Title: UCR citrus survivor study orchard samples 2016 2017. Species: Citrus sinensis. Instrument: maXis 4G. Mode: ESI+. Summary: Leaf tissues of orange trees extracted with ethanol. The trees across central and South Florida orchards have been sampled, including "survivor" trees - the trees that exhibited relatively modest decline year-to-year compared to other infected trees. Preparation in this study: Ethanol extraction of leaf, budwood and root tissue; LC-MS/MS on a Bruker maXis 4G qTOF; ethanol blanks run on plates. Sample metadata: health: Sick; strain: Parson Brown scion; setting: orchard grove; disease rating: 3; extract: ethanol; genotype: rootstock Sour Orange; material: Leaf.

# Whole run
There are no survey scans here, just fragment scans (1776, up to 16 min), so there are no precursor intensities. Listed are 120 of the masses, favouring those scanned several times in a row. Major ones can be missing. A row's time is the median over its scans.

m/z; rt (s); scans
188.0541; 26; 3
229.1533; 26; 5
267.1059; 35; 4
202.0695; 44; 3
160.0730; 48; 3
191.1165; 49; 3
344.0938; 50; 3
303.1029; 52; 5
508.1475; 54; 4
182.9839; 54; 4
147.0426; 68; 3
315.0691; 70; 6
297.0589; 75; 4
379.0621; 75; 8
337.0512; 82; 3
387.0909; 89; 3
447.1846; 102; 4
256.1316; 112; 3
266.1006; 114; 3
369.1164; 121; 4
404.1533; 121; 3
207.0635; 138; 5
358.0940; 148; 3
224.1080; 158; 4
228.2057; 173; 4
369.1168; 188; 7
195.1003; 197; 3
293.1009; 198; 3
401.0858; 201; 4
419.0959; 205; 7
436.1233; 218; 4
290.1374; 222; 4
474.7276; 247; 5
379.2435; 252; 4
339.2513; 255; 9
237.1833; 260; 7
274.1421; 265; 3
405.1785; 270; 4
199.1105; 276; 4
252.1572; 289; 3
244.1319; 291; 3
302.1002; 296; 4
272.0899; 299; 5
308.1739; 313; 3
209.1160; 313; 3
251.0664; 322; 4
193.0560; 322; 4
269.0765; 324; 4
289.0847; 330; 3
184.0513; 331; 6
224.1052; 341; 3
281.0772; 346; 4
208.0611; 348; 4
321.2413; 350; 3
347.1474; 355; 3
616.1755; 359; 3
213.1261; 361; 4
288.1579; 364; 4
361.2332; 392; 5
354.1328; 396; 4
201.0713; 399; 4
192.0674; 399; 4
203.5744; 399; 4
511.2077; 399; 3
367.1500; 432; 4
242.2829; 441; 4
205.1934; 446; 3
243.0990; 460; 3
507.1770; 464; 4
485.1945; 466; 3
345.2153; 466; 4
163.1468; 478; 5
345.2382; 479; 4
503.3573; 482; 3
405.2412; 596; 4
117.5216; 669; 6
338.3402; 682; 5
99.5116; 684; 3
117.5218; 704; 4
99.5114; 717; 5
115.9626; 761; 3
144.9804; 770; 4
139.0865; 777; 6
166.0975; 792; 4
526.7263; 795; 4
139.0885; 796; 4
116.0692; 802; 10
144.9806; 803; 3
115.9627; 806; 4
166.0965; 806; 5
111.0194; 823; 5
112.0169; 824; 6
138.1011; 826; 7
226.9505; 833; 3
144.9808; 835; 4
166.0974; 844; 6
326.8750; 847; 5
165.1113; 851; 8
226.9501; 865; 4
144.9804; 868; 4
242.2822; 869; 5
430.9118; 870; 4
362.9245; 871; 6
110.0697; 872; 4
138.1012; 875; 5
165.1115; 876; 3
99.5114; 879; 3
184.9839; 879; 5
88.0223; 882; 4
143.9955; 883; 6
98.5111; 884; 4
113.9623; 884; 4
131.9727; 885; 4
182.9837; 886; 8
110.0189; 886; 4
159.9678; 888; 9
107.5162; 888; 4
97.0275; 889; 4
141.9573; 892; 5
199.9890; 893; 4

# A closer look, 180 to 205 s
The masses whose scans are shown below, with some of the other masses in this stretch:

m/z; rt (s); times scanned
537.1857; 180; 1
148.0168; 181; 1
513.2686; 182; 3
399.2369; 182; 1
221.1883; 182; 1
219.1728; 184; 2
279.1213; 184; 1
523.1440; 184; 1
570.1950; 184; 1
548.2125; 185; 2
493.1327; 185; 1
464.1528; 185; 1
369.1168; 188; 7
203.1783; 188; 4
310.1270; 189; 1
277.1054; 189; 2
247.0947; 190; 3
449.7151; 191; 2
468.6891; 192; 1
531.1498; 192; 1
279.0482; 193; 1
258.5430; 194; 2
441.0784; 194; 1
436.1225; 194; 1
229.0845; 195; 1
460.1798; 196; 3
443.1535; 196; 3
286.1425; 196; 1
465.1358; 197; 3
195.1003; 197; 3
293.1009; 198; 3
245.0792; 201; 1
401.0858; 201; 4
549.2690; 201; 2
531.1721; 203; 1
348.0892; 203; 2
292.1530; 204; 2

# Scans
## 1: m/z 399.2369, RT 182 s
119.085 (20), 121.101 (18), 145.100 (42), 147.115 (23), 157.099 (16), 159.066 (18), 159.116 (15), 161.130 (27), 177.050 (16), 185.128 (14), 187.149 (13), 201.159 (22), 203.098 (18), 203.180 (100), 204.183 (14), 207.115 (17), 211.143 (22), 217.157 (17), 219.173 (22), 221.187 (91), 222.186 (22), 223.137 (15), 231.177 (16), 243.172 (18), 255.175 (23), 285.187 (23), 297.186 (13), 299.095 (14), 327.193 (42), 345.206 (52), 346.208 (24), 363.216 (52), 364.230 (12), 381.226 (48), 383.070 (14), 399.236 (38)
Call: Losses from the precursor: H2O to 381.226, 2 H2O to 363.216, 3 H2O to 345.206, C6H12O6 to 219.173. Low-mass fragments fit 161.130 C12H17+, 157.099 C12H13+, 147.115 C11H15+, 145.100 C11H13+, 121.101 C9H13+, 119.085 C9H11+. No confident formula. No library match.

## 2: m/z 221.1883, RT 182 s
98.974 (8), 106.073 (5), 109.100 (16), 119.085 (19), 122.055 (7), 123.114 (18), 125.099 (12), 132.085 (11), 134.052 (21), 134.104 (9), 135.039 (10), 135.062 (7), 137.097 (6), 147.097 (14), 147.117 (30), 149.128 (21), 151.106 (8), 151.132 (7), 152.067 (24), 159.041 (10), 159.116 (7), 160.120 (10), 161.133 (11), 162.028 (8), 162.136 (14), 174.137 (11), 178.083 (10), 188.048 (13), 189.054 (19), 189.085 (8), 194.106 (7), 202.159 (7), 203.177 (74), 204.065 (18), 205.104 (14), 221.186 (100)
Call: Losses from the precursor: H2O to 203.177. Low-mass fragments fit 119.085 C9H11+, 109.100 C8H13+. No confident formula. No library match.

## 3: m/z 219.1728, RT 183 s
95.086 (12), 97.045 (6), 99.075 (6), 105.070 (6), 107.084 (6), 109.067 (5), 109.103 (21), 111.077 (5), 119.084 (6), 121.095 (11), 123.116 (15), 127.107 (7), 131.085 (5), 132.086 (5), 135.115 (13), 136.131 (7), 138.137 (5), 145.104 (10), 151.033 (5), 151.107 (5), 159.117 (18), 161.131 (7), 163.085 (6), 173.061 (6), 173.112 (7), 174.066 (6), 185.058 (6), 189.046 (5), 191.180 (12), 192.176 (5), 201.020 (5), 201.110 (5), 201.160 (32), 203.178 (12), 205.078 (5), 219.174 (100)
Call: Composition C15H23O+; not identified further.

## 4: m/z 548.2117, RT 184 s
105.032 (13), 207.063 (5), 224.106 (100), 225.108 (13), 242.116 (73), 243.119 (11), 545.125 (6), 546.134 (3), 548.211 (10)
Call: Best ion formula, uncertain: C27H34NO11+. This scan alone may not settle the call.
Peak formulas, by exact mass:
- 105.032 C7H5O+
- 207.063 C11H11O4+
- 224.106 C15H14NO+
- 242.116 C15H16NO2+
- 548.211 C27H34NO11+ (precursor)

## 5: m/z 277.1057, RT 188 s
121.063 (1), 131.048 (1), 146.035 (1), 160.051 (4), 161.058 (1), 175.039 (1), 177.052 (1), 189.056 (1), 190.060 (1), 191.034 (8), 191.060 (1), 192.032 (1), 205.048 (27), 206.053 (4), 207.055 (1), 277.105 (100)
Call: C15H17O5+; most likely C15H16O5 as [M+H]+. No structure assigned. Likely class: Coumarins and derivatives.
Peak formulas, by exact mass:
- 121.063 C8H9O+ (C7H8O4 lost)
- 131.048 C9H7O+ (C6H10O4 lost)
- 160.051 C10H8O2+•
- 161.058 C10H9O2+ (C5H8O3 lost)
- 177.052 C10H9O3+ (C5H8O2 lost)
- 205.048 C11H9O4+ (C4H8O lost)
- 277.105 C15H17O5+ (precursor)

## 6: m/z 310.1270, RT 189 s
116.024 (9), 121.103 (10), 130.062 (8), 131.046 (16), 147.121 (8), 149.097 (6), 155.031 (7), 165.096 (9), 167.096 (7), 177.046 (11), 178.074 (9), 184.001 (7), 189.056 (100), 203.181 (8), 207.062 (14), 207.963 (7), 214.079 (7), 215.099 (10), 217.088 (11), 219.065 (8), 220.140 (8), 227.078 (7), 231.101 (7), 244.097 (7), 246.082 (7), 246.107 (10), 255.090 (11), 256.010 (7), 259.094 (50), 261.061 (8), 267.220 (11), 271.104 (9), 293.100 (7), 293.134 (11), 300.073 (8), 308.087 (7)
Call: [M+H]+ of C15H19NO6; best candidate, uncertain: diethyl 2-(2-nitro-1-phenylethyl)propanedioate, CCOC(=O)C(C(=O)OCC)C(C[N+](=O)[O-])c1ccccc1.

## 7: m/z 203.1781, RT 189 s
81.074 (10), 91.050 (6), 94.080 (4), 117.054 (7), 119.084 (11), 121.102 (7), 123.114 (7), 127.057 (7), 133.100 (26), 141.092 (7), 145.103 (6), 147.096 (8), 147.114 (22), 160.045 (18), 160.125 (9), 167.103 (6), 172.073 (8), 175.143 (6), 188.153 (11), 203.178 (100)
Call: Composition C15H23+; not identified further.

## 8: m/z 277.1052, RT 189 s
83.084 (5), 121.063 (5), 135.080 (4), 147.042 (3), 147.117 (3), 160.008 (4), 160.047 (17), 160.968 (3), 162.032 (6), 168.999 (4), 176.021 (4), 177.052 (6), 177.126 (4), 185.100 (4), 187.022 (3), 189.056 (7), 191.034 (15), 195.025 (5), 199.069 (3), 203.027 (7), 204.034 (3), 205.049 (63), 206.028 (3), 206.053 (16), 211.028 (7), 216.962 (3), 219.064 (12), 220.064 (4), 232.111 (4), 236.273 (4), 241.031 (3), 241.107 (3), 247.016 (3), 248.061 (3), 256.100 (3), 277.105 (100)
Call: C15H17O5+; most likely C15H16O5 as [M+H]+. No structure assigned.

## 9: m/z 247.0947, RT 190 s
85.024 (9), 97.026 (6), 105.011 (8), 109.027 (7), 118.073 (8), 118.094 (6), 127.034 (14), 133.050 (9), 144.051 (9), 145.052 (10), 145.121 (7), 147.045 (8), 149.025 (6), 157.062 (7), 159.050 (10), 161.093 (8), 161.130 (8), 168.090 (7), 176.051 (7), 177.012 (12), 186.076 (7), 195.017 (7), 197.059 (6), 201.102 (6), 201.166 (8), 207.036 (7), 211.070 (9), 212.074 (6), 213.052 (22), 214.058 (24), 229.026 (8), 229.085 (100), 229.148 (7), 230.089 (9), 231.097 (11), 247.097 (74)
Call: Losses from the precursor: H2O to 229.085. No confident formula. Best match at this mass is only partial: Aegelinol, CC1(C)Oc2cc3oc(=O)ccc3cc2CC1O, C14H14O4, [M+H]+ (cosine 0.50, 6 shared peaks).

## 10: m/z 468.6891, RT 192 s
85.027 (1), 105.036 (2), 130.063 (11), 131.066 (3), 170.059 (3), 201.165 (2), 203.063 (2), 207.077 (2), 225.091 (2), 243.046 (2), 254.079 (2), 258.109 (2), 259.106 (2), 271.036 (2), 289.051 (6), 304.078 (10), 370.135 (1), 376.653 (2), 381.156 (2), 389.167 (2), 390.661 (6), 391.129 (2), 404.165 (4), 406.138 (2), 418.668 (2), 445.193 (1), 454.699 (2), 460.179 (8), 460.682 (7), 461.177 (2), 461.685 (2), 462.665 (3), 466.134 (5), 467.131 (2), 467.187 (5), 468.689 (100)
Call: Low-mass fragments fit 130.063 C9H8N+, 85.027 C4H5O2+. Commonly read as 130.063 (indole methylene), though other structures fit. No confident formula. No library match.

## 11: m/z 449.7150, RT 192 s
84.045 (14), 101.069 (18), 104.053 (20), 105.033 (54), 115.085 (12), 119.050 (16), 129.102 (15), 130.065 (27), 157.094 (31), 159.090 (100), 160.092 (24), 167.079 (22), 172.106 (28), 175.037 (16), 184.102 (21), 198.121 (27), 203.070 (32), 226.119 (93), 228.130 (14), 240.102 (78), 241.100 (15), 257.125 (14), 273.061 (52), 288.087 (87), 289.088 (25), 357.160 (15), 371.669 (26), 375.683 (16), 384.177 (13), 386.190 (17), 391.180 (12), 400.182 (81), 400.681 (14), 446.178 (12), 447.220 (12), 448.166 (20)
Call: Losses from the precursor: C6H6 to 371.669. Low-mass fragments fit 159.090 C10H11N2+, 115.085 C5H11N2O+, 101.069 C4H9N2O+. Commonly read as 159.090 (tryptophan immonium), though other structures fit. No confident formula. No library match.

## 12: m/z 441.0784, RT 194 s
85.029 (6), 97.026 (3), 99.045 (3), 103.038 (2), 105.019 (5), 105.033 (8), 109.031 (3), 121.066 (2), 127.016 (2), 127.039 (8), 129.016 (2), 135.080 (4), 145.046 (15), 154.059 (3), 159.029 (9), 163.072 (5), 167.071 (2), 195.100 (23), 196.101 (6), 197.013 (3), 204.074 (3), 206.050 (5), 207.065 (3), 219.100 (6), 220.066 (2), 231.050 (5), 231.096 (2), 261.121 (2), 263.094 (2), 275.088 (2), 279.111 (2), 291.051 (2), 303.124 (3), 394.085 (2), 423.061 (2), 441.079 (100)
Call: Low-mass fragments fit 154.059 C6H8N3O2+, 127.039 C6H7O3+, 103.038 C4H7O3+. No confident formula. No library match.

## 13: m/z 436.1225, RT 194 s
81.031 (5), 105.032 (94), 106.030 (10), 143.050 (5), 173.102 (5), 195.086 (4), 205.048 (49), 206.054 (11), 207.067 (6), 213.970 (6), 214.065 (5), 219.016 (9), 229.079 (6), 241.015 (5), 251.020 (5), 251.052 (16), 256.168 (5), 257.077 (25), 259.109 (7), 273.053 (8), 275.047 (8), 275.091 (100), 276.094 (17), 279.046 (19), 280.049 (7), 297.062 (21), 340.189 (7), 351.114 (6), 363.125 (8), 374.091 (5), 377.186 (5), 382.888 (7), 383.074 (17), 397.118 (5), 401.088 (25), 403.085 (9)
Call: Best ion formula, uncertain: C20H22NO10+. This scan alone may not settle the call.
Peak formulas, by exact mass:
- 105.032 C7H5O+
- 205.048 C11H9O4+
- 251.052 C12H11O6+ (C8H11NO4 lost)
- 257.077 C15H13O4+ (C5H9NO6 lost)
- 259.109 C19H15O+
- 275.091 C18H13NO2+•
- 279.046 C13H11O7+ (C7H11NO3 lost)
- 297.062 C16H11NO5+•
- 383.074 C20H15O8+ (2 H2O + NH3 lost)

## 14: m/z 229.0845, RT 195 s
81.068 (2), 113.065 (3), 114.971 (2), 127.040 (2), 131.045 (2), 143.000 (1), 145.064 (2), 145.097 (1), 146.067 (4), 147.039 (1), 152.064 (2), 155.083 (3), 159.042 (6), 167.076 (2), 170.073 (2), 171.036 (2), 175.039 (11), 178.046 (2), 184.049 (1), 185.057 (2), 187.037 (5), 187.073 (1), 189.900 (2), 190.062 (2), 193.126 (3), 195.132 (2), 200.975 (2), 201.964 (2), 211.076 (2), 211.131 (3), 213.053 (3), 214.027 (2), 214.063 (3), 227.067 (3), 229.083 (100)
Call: Composition C14H13O3+; not identified further.

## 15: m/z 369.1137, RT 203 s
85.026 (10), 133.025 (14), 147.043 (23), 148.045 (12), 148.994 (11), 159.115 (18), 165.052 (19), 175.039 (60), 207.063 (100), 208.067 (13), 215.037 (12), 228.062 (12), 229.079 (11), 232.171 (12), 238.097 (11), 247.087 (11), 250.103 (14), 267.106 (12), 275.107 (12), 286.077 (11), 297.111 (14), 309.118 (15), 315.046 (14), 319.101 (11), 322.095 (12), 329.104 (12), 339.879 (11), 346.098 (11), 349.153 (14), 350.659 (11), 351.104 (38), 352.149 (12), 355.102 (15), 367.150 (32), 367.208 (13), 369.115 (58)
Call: Best ion formula, uncertain: C17H21O9+.

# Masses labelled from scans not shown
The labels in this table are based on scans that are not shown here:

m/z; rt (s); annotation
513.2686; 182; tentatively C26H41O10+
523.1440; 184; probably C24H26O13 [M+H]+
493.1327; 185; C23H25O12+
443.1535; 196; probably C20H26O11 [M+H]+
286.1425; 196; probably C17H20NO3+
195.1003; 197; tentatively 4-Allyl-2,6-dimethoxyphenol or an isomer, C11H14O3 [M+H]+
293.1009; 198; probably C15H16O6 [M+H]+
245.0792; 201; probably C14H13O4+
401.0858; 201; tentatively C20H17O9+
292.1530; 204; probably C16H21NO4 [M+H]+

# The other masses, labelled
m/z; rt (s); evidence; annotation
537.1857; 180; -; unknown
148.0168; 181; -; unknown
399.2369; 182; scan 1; unknown
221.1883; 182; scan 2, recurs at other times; unknown (perhaps background, or a peak's tail)
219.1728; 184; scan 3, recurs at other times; probably C15H23O+ (perhaps background, or a peak's tail)
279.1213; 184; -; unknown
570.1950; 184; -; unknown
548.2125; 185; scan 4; tentatively C27H34NO11+
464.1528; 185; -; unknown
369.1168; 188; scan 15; tentatively C17H21O9+
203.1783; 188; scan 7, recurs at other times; probably C15H23+ (perhaps background, or a peak's tail)
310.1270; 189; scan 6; tentatively diethyl 2-(2-nitro-1-phenylethyl)propanedioate, C15H19NO6 [M+H]+
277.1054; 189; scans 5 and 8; probably C15H16O5 [M+H]+
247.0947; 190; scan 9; unknown
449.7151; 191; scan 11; unknown
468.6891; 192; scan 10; unknown
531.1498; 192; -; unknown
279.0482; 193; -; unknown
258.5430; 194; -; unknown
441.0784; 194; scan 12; unknown
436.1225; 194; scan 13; tentatively C20H22NO10+
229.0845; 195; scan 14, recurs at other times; probably C14H13O3+ (perhaps background, or a peak's tail)
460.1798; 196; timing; probably [M+NH4]+ of the molecule that gives 443.1535 (C20H26O11)
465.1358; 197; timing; probably [M+Na]+ of the molecule that gives 443.1535 (C20H26O11)
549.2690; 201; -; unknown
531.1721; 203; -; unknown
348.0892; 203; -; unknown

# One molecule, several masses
- At 196 s, 3 masses probably come from one molecule, C20H26O11: 443.1535 [M+H]+, 465.1358 [M+Na]+ and 460.1798 [M+NH4]+.